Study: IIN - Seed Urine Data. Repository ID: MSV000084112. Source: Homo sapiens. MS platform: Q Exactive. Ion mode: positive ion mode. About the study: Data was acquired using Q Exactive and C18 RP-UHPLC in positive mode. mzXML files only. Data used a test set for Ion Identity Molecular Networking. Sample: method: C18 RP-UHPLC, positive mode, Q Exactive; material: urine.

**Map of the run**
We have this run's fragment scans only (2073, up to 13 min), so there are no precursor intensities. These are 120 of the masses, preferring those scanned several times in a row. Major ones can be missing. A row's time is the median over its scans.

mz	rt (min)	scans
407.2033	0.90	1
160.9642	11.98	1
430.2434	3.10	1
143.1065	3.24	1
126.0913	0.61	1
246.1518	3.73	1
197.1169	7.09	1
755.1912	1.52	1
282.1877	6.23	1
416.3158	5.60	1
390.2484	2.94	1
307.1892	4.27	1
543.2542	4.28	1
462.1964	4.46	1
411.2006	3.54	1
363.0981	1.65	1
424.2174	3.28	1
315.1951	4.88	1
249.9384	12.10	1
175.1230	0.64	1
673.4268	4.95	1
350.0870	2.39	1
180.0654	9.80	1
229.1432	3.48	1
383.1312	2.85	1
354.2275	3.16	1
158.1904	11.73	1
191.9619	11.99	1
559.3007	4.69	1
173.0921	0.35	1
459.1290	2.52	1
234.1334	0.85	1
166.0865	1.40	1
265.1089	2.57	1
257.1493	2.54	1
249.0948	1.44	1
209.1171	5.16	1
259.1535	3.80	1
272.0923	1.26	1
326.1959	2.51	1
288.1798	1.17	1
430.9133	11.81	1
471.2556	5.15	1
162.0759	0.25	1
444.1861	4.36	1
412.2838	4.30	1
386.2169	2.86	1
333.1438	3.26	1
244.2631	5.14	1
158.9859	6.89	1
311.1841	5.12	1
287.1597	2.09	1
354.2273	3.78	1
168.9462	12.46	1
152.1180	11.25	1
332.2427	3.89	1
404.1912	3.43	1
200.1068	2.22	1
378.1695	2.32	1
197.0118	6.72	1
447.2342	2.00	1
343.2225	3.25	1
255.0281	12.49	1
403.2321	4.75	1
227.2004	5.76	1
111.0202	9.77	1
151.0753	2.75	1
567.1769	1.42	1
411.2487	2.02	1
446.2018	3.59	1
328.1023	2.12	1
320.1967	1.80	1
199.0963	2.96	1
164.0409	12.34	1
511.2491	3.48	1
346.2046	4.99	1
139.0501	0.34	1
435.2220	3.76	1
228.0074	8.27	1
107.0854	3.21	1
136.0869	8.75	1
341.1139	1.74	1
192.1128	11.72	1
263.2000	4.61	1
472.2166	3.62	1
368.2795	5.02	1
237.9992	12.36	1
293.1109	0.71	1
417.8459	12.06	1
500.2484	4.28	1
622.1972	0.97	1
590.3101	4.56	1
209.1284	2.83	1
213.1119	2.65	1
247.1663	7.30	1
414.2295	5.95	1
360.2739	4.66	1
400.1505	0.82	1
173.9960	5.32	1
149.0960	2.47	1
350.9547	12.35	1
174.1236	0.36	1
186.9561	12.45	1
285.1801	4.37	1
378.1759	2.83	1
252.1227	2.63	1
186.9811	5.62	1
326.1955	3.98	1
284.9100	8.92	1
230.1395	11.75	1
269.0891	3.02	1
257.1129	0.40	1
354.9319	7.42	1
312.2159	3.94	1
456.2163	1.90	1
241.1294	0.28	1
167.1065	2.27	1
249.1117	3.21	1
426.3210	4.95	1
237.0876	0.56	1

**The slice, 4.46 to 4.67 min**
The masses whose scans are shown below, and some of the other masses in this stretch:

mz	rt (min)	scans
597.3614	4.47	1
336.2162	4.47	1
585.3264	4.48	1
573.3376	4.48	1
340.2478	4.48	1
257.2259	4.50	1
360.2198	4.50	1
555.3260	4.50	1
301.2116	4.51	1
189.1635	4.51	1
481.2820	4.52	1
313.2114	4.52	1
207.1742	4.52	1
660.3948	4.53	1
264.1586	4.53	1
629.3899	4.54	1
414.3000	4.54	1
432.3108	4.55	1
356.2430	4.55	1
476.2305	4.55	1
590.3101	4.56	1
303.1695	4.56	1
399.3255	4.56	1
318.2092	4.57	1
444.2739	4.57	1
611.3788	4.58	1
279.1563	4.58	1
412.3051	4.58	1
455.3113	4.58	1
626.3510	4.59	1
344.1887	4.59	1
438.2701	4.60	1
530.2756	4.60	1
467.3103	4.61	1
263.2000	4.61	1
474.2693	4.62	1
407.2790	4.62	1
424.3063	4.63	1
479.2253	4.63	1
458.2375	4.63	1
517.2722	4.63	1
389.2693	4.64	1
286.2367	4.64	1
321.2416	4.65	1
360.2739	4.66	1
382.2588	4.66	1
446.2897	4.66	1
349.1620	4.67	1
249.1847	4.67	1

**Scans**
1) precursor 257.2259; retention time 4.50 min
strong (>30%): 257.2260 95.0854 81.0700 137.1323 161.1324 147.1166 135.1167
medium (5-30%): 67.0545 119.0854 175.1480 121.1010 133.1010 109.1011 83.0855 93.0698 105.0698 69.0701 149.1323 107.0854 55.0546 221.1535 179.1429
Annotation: The ion is C19H29+.
Peak assignments:
55.0546: C4H7+
67.0545: C5H7+
69.0701: C5H9+
81.0700: C6H9+
83.0855: C6H11+
93.0698: C7H9+
95.0854: C7H11+
105.0698: C8H9+
107.0854: C8H11+
109.1011: C8H13+
119.0854: C9H11+
121.1010: C9H13+
133.1010: C10H13+
135.1167: C10H15+
137.1323: C10H17+
147.1166: C11H15+
149.1323: C11H17+
161.1324: C12H17+ loss of C7H12
175.1480: C13H19+ loss of C6H10
257.2260: precursor

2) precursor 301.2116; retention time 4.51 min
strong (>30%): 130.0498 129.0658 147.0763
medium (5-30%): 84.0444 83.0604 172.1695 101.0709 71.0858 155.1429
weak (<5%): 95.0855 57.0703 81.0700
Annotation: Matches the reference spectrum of Gln-C10:0. Formula C15H28N2O4, ion [M+H]+, structure CCCCCCCCCC(=O)NC(CCC(N)=O)C(=O)O.
Peak assignments:
57.0703: C4H9+
71.0858: C5H11+
81.0700: C6H9+
83.0604: C4H7N2+
84.0444: C4H6NO+
95.0855: C7H11+
101.0709: C4H9N2O+
129.0658: C5H9N2O2+
130.0498: C5H8NO3+
147.0763: C5H11N2O3+
155.1429: C10H19O+
172.1695: C10H22NO+

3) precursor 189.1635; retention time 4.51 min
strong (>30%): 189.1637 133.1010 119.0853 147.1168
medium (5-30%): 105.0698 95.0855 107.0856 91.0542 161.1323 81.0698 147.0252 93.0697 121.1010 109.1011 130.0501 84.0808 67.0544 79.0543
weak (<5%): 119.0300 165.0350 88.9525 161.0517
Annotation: Precursor loses C2H4 to 161.1323, C3H6 to 147.1168, C4H8 to 133.1010, C5H8 to 121.1010. Low-mass fragments fit 161.1323 C12H17+, 147.1168 C11H15+, 133.1010 C10H13+, 121.1010 C9H13+, 119.0853 C9H11+, 109.1011 C8H13+, 107.0856 C8H11+, 105.0698 C8H9+, 95.0855 C7H11+, 93.0697 C7H9+, 91.0542 C7H7+, 81.0698 C6H9+, 79.0543 C6H7+, 67.0544 C5H7+. Often a marker: 91.0542 (benzyl or tropylium); isomers are possible. Formula: undetermined. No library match.

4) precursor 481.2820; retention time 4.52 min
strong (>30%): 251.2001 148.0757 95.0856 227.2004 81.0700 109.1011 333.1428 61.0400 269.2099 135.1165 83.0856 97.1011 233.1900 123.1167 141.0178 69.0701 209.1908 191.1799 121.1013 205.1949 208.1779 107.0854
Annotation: Low-mass fragments fit 135.1165 C10H15+, 123.1167 C9H15+, 121.1013 C9H13+, 109.1011 C8H13+, 107.0854 C8H11+, 97.1011 C7H13+, 95.0856 C7H11+, 83.0856 C6H11+, 81.0700 C6H9+, 69.0701 C5H9+. Formula: undetermined. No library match.

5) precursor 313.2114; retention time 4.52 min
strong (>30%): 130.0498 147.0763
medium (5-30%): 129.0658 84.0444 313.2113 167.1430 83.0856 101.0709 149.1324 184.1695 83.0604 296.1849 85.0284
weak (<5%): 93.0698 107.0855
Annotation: The ion is C16H29N2O4+. Likely class: Carboxylic acids and derivatives.
Peak assignments:
83.0604: C4H7N2+
83.0856: C6H11+
84.0444: C4H6NO+
85.0284: C4H5O2+
93.0698: C7H9+
101.0709: C4H9N2O+
107.0855: C8H11+
129.0658: C5H9N2O2+
130.0498: C5H8NO3+
147.0763: C5H11N2O3+
149.1324: C11H17+
167.1430: C11H19O+
184.1695: C11H22NO+
296.1849: C16H26NO4+ loss of NH3
313.2113: precursor

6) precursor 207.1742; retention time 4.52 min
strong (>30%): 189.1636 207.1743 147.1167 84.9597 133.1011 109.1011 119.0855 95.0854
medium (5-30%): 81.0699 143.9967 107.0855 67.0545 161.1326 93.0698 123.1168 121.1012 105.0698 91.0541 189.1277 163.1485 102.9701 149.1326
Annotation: C14H23O+; most likely C14H22O as [M+H]+. No structure assigned.
Peak assignments:
67.0545: C5H7+
81.0699: C6H9+
91.0541: C7H7+
93.0698: C7H9+
95.0854: C7H11+
105.0698: C8H9+
107.0855: C8H11+
109.1011: C8H13+ loss of C6H10O
119.0855: C9H11+ loss of C5H12O
121.1012: C9H13+ loss of C5H10O
123.1168: C9H15+ loss of C5H8O
133.1011: C10H13+ loss of C4H10O
147.1167: C11H15+ loss of C3H8O
149.1326: C11H17+ loss of C3H6O
161.1326: C12H17+ loss of C2H6O
163.1485: C12H19+ loss of C2H4O
189.1636: C14H21+ loss of H2O
207.1743: precursor

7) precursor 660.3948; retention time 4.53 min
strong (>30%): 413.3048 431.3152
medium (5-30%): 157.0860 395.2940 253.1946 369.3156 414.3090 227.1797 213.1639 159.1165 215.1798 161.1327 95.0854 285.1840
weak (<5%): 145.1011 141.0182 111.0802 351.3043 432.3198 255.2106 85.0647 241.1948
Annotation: C33H58NO12+; most likely C33H54O12 as [M+NH4]+. No structure assigned.

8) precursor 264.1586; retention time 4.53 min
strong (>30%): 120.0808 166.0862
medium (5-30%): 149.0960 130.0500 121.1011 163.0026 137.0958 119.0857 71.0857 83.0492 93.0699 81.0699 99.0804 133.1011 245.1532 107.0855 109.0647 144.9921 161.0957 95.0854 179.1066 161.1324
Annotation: [M+H]+ of C15H21NO3; probably Phe-C6:0, CCCCCC(=O)NC(Cc1ccccc1)C(=O)O or a near isomer.
Peak assignments:
71.0857: C5H11+
81.0699: C6H9+
83.0492: C5H7O+
93.0699: C7H9+
95.0854: C7H11+
99.0804: C6H11O+
107.0855: C8H11+
109.0647: C7H9O+
119.0857: C9H11+
120.0808: C8H10N+
121.1011: C9H13+
130.0500: C5H8NO3+
133.1011: C10H13+
137.0958: C9H13O+
149.0960: C10H13O+
161.0957: C11H13O+
161.1324: C12H17+
166.0862: C9H12NO2+ loss of C6H10O
179.1066: C11H15O2+ loss of C4H7NO
Candidates for C15H21NO3 [M+H]+, with the chance of each:
Phe-C6:0, CCCCCC(=O)NC(Cc1ccccc1)C(=O)O 0.43
something else 0.57

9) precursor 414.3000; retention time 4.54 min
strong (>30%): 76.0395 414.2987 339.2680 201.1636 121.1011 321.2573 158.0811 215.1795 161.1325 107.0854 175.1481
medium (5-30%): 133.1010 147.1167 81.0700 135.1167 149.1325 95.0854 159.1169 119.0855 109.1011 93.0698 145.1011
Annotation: The ion is C26H40NO3+. Likely class: Steroids and steroid derivatives.
Peak assignments:
76.0395: C2H6NO2+
81.0700: C6H9+
93.0698: C7H9+
95.0854: C7H11+
107.0854: C8H11+
109.1011: C8H13+
119.0855: C9H11+
121.1011: C9H13+
133.1010: C10H13+
135.1167: C10H15+
145.1011: C11H13+
147.1167: C11H15+
149.1325: C11H17+
158.0811: C7H12NO3+
159.1169: C12H15+
161.1325: C12H17+
175.1481: C13H19+
201.1636: C15H21+
215.1795: C16H23+
321.2573: C24H33+ loss of C2H7NO3
339.2680: C24H35O+ loss of C2H5NO2
414.2987: precursor

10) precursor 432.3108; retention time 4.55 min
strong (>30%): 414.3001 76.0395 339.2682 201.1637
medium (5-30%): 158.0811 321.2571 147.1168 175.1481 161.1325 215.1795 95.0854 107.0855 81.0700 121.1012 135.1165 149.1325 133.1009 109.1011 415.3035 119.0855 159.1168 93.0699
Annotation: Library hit: Glycoursodeoxycholic acid; C26H43NO5; [M+H-H2O]+; CC(CCC(=O)NCC(=O)O)C1CCC2C3C(O)CC4CC(O)CCC4(C)C3CCC12C. A positional isomer or stereoisomer could give the same spectrum. (Lipids and lipid-like molecules / Steroids and steroid derivatives).
Peak assignments:
76.0395: C2H6NO2+
81.0700: C6H9+
93.0699: C7H9+
95.0854: C7H11+
107.0855: C8H11+
109.1011: C8H13+
119.0855: C9H11+
121.1012: C9H13+
133.1009: C10H13+
135.1165: C10H15+
147.1168: C11H15+
149.1325: C11H17+
158.0811: C7H12NO3+
159.1168: C12H15+
161.1325: C12H17+
175.1481: C13H19+
201.1637: C15H21+
215.1795: C16H23+
321.2571: C24H33+
339.2682: C24H35O+ loss of C2H7NO3
414.3001: C26H40NO3+ loss of H2O

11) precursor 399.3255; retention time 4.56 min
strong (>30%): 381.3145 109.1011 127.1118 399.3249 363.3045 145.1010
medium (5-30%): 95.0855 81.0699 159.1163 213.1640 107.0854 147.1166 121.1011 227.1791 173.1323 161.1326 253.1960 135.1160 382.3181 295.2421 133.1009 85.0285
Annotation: The ion is C27H43O2+. Likely class: Steroids and steroid derivatives.
Peak assignments:
81.0699: C6H9+
85.0285: C4H5O2+
95.0855: C7H11+
107.0854: C8H11+
109.1011: C8H13+
121.1011: C9H13+
127.1118: C8H15O+
133.1009: C10H13+
135.1160: C10H15+
145.1010: C11H13+
147.1166: C11H15+
159.1163: C12H15+
161.1326: C12H17+
173.1323: C13H17+
213.1640: C16H21+
227.1791: C17H23+
253.1960: C19H25+
295.2421: C22H31+
363.3045: C27H39+ loss of 2 H2O
381.3145: C27H41O+ loss of H2O
399.3249: precursor

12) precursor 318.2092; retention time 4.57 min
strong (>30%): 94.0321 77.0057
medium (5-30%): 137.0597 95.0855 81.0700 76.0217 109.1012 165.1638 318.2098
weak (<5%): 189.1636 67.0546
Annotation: The ion is C16H32NO3S+.
Peak assignments:
67.0546: C5H7+
76.0217: C2H6NS+
77.0057: C2H5OS+
81.0700: C6H9+
94.0321: C2H8NOS+
95.0855: C7H11+
109.1012: C8H13+
137.0597: C8H9O2+
165.1638: C12H21+
189.1636: C14H21+
318.2098: precursor

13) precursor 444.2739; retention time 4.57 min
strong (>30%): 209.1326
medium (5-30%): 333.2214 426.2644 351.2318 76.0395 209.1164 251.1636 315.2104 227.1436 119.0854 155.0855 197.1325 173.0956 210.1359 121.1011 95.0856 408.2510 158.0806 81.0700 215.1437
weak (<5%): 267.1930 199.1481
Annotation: The ion is C26H38NO5+. Likely class: Steroids and steroid derivatives.
Peak assignments:
76.0395: C2H6NO2+
81.0700: C6H9+
95.0856: C7H11+
119.0854: C9H11+
121.1011: C9H13+
155.0855: C12H11+
158.0806: C7H12NO3+
173.0956: C12H13O+
197.1325: C15H17+
199.1481: C15H19+
209.1164: C12H17O3+
209.1326: C16H17+
215.1437: C15H19O+
227.1436: C16H19O+
251.1636: C15H23O3+
315.2104: C24H27+
333.2214: C24H29O+
351.2318: C24H31O2+ loss of C2H7NO3
426.2644: C26H36NO4+ loss of H2O

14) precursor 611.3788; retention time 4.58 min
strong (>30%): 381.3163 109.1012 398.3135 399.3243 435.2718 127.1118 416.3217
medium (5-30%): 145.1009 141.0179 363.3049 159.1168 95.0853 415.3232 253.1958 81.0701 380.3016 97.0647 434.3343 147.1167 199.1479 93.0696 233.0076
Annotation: The ion is C33H55O10+. Likely class: Steroids and steroid derivatives.
Peak assignments:
81.0701: C6H9+
93.0696: C7H9+
95.0853: C7H11+
97.0647: C6H9O+
109.1012: C8H13+
127.1118: C8H15O+
141.0179: C6H5O4+
145.1009: C11H13+
147.1167: C11H15+
159.1168: C12H15+
199.1479: C15H19+
253.1958: C19H25+
381.3163: C27H41O+
399.3243: C27H43O2+

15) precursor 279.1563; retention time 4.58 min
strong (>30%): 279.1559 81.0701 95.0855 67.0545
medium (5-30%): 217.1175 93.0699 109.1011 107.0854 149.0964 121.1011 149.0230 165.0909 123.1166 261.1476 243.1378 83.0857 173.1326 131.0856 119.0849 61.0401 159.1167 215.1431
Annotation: Best ion formula, uncertain: C14H24NaO4+.
Peak assignments:
67.0545: C5H7+
81.0701: C6H9+
83.0857: C6H11+
93.0699: C7H9+
95.0855: C7H11+
107.0854: C8H11+
109.1011: C8H13+
119.0849: C9H11+
121.1011: C9H13+
123.1166: C9H15+
131.0856: C10H11+
149.0964: C10H13O+
159.1167: C12H15+
165.0909: C10H13O2+
173.1326: C13H17+
279.1559: precursor

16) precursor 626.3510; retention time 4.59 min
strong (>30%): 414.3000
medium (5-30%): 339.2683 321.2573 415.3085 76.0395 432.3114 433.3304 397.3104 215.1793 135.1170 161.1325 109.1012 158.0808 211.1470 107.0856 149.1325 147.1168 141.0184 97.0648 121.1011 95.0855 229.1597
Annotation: C32H52NO11+; most likely C32H51NO11 as [M+H]+. No structure assigned.
Peak assignments:
76.0395: C2H6NO2+
95.0855: C7H11+
97.0648: C6H9O+
107.0856: C8H11+
109.1012: C8H13+
121.1011: C9H13+
135.1170: C10H15+
141.0184: C6H5O4+
147.1168: C11H15+
149.1325: C11H17+
158.0808: C7H12NO3+
161.1325: C12H17+
215.1793: C16H23+
229.1597: C16H21O+
321.2573: C24H33+
339.2683: C24H35O+
397.3104: C27H41O2+
414.3000: C26H40NO3+
415.3085: C26H41NO3+•
432.3114: C26H42NO4+
433.3304: C27H45O4+
Candidates for C32H51NO11 [M+H]+, with the chance of each:
Glycochenodeoxycholic acid 3-glucuronide, CC(CCC(=O)NCC(=O)O)C1CCC2C3C(O)CC4CC(OC5OC(C(=O)O)C(O)C(O)C5O)CCC4(C)C3CCC12C 0.17
CC(CCC(=O)NCC(=O)O)C1CCC2C3CCC4CC(OC5OC(C(=O)O)C(O)C(O)C5O)CCC4(C)C3CC(O)C12C (in silico) 0.12
something else 0.71

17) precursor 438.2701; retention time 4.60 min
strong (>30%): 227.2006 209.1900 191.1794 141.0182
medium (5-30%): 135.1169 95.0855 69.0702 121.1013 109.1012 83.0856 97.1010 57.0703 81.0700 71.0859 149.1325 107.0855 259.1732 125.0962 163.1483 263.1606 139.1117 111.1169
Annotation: C20H40NO9+; most likely C20H36O9 as [M+NH4]+. No structure assigned. Likely class: Fatty Acyls.
Peak assignments:
57.0703: C4H9+
69.0702: C5H9+
71.0859: C5H11+
81.0700: C6H9+
83.0856: C6H11+
95.0855: C7H11+
97.1010: C7H13+
107.0855: C8H11+
109.1012: C8H13+
111.1169: C8H15+
121.1013: C9H13+
125.0962: C8H13O+
135.1169: C10H15+
139.1117: C9H15O+
141.0182: C6H5O4+
149.1325: C11H17+
163.1483: C12H19+
191.1794: C14H23+
209.1900: C14H25O+
227.2006: C14H27O2+

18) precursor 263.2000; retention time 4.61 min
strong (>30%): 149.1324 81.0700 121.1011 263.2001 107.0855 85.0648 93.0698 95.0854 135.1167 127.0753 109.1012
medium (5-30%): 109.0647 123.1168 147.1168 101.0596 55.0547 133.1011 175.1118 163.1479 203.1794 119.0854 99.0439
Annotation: The ion is C17H27O2+.
Peak assignments:
55.0547: C4H7+
81.0700: C6H9+
85.0648: C5H9O+
93.0698: C7H9+
95.0854: C7H11+
99.0439: C5H7O2+
101.0596: C5H9O2+
107.0855: C8H11+
109.0647: C7H9O+
109.1012: C8H13+
119.0854: C9H11+
121.1011: C9H13+
123.1168: C9H15+
127.0753: C7H11O2+
133.1011: C10H13+
135.1167: C10H15+
147.1168: C11H15+
149.1324: C11H17+
163.1479: C12H19+
175.1118: C12H15O+ loss of C5H12O
203.1794: C15H23+ loss of C2H4O2
263.2001: precursor

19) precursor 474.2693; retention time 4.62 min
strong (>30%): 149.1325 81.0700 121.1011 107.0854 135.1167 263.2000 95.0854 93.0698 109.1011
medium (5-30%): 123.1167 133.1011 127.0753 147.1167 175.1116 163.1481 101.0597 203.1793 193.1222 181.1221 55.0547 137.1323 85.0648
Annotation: C23H40NO9+; most likely C23H36O9 as [M+NH4]+. No structure assigned.
Peak assignments:
55.0547: C4H7+
81.0700: C6H9+
85.0648: C5H9O+
93.0698: C7H9+
95.0854: C7H11+
101.0597: C5H9O2+
107.0854: C8H11+
109.1011: C8H13+
121.1011: C9H13+
123.1167: C9H15+
127.0753: C7H11O2+
133.1011: C10H13+
135.1167: C10H15+
137.1323: C10H17+
147.1167: C11H15+
149.1325: C11H17+
163.1481: C12H19+
175.1116: C12H15O+
181.1221: C11H17O2+
193.1222: C12H17O2+
203.1793: C15H23+
263.2000: C17H27O2+

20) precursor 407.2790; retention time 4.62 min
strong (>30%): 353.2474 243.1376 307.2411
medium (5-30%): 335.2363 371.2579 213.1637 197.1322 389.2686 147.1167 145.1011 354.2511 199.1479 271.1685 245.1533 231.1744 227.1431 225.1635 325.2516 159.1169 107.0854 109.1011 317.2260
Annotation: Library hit: 3-alpha-7-beta-12-keto; C24H38O5; [M+H]+; CC(CCC(=O)O)C1CCC2C3C(O)CC4CC(O)CCC4(C)C3CC(=O)C12C. Compound class: Steroids and steroid derivatives.
Peak assignments:
107.0854: C8H11+
109.1011: C8H13+
145.1011: C11H13+
147.1167: C11H15+
159.1169: C12H15+
197.1322: C15H17+
199.1479: C15H19+
213.1637: C16H21+
231.1744: C16H23O+
245.1533: C16H21O2+
307.2411: C23H31+
317.2260: C24H29+
325.2516: C23H33O+
335.2363: C24H31O+
353.2474: C24H33O2+ loss of 3 H2O
371.2579: C24H35O3+ loss of 2 H2O
389.2686: C24H37O4+ loss of H2O

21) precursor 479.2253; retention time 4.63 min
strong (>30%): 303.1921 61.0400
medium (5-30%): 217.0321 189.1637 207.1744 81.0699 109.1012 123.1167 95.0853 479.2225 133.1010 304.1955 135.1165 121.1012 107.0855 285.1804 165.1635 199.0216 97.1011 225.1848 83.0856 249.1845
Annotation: Elutes with scan 19, and together they fit one molecule, C23H36O9, as [M+NH4]+ there and [M+Na]+ here. That would make the ion C23H36NaO9+.
Peak assignments:
81.0699: C6H9+
83.0856: C6H11+
95.0853: C7H11+
97.1011: C7H13+
107.0855: C8H11+
109.1012: C8H13+
121.1012: C9H13+
123.1167: C9H15+
133.1010: C10H13+
135.1165: C10H15+
165.1635: C12H21+
189.1637: C14H21+
199.0216: C6H8NaO6+
207.1744: C14H23O+
217.0321: C6H10NaO7+
225.1848: C14H25O2+
249.1845: C16H25O2+
303.1921: C17H28NaO3+
479.2225: precursor

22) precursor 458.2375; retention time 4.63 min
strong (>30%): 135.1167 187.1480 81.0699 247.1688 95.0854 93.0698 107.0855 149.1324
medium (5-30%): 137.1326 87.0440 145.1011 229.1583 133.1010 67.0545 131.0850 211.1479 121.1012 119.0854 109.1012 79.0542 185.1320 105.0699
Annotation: Best ion formula, uncertain: C22H36NO9+.
Peak assignments:
67.0545: C5H7+
79.0542: C6H7+
81.0699: C6H9+
87.0440: C4H7O2+
93.0698: C7H9+
95.0854: C7H11+
105.0699: C8H9+
107.0855: C8H11+
109.1012: C8H13+
119.0854: C9H11+
121.1012: C9H13+
131.0850: C10H11+
133.1010: C10H13+
135.1167: C10H15+
137.1326: C10H17+
145.1011: C11H13+
149.1324: C11H17+
185.1320: C14H17+
187.1480: C14H19+
211.1479: C16H19+
229.1583: C16H21O+
247.1688: C16H23O2+

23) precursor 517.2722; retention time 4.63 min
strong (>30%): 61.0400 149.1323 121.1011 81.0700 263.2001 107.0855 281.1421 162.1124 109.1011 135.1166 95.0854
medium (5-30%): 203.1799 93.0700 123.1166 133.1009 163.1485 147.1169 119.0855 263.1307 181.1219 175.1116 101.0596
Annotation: Low-mass fragments fit 163.1485 C12H19+, 162.1124 C7H16NO3+, 149.1323 C11H17+, 147.1169 C11H15+, 135.1166 C10H15+, 133.1009 C10H13+, 123.1166 C9H15+, 121.1011 C9H13+, 119.0855 C9H11+, 109.1011 C8H13+, 107.0855 C8H11+, 101.0596 C5H9O2+, 95.0854 C7H11+, 93.0700 C7H9+, 81.0700 C6H9+. Ranked ion formulas (unconfirmed): C28H41N2O5S+ 0.25. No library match.

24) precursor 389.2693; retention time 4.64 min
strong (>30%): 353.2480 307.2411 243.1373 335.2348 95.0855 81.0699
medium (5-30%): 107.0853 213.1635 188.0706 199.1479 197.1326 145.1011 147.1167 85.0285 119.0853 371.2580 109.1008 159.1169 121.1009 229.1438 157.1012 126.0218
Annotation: Appears at about the same time as scan 20, and the two masses fit one molecule, C24H38O5, as [M+H]+ there and [M+H-H2O]+ here. So this ion is probably C24H37O4+.
Peak assignments:
81.0699: C6H9+
85.0285: C4H5O2+
95.0855: C7H11+
107.0853: C8H11+
109.1008: C8H13+
119.0853: C9H11+
121.1009: C9H13+
145.1011: C11H13+
147.1167: C11H15+
157.1012: C12H13+
159.1169: C12H15+
197.1326: C15H17+
199.1479: C15H19+
213.1635: C16H21+
229.1438: C12H21O4+
243.1373: C16H19O2+
307.2411: C23H31+
353.2480: C24H33O2+ loss of 2 H2O
371.2580: C24H35O3+ loss of H2O

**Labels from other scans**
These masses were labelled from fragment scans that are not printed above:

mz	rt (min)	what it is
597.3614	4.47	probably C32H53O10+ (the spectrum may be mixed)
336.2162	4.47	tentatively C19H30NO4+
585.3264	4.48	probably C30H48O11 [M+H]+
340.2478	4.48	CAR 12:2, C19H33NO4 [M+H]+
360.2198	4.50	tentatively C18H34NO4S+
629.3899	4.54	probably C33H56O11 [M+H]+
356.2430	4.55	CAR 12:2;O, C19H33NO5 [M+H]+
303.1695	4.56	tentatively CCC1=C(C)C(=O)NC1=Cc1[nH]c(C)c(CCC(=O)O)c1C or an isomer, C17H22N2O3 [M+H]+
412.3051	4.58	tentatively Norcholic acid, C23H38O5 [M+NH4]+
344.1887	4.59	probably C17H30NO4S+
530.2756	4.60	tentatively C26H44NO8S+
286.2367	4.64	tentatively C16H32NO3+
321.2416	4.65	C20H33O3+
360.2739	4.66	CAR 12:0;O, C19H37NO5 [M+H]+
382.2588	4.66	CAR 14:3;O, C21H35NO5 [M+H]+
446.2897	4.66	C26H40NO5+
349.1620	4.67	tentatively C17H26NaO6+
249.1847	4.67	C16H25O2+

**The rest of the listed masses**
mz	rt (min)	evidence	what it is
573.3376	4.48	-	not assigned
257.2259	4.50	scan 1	C19H29+
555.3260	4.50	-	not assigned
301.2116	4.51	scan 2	putatively Gln-C10:0, C15H28N2O4 [M+H]+
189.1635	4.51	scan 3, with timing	probably [M+H-H2O]+ of the molecule that gives 207.1742 (C14H22O)
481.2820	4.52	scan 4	not assigned
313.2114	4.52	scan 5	C16H29N2O4+
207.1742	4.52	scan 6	probably C14H22O [M+H]+
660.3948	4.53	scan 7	probably C33H54O12 [M+NH4]+
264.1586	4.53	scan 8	likely Phe-C6:0 or an isomer, C15H21NO3 [M+H]+
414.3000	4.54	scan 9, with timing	probably [M+H-2H2O]+ of the molecule that gives 432.3108 (putatively Glycoursodeoxycholic acid)
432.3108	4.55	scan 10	putatively Glycoursodeoxycholic acid, C26H43NO5 [M+H-H2O]+
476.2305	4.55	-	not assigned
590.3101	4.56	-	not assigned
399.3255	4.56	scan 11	C27H43O2+
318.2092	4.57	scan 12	C16H32NO3S+
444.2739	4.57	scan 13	C26H38NO5+
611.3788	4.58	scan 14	C33H55O10+
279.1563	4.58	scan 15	tentatively C14H24NaO4+
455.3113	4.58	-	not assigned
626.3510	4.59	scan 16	probably C32H51NO11 [M+H]+
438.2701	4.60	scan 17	probably C20H36O9 [M+NH4]+
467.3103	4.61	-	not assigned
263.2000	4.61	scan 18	C17H27O2+
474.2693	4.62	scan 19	probably C23H36O9 [M+NH4]+
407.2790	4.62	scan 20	putatively 3-alpha-7-beta-12-keto, C24H38O5 [M+H]+
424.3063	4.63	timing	probably [M+NH4]+ of the molecule that gives 407.2790 (putatively 3-alpha-7-beta-12-keto)
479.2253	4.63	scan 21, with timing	probably [M+Na]+ of the molecule that gives 474.2693 (C23H36O9)
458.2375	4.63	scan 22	tentatively C22H36NO9+
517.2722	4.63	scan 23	not assigned
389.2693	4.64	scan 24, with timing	probably [M+H-H2O]+ of the molecule that gives 407.2790 (putatively 3-alpha-7-beta-12-keto)

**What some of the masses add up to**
- At 4.52 min, 2 masses probably come from one molecule, C14H22O: 207.1742 [M+H]+ and 189.1635 [M+H-H2O]+.
- At 4.55 min, 2 masses probably come from one molecule, putatively Glycoursodeoxycholic acid (C26H43NO5): 432.3108 [M+H-H2O]+ and 414.3000 [M+H-2H2O]+.
- At 4.62 min, 2 masses probably come from one molecule, C23H36O9: 474.2693 [M+NH4]+ and 479.2253 [M+Na]+.
- At 4.62 min, 3 masses probably come from one molecule, putatively 3-alpha-7-beta-12-keto (C24H38O5): 407.2790 [M+H]+, 424.3063 [M+NH4]+ and 389.2693 [M+H-H2O]+.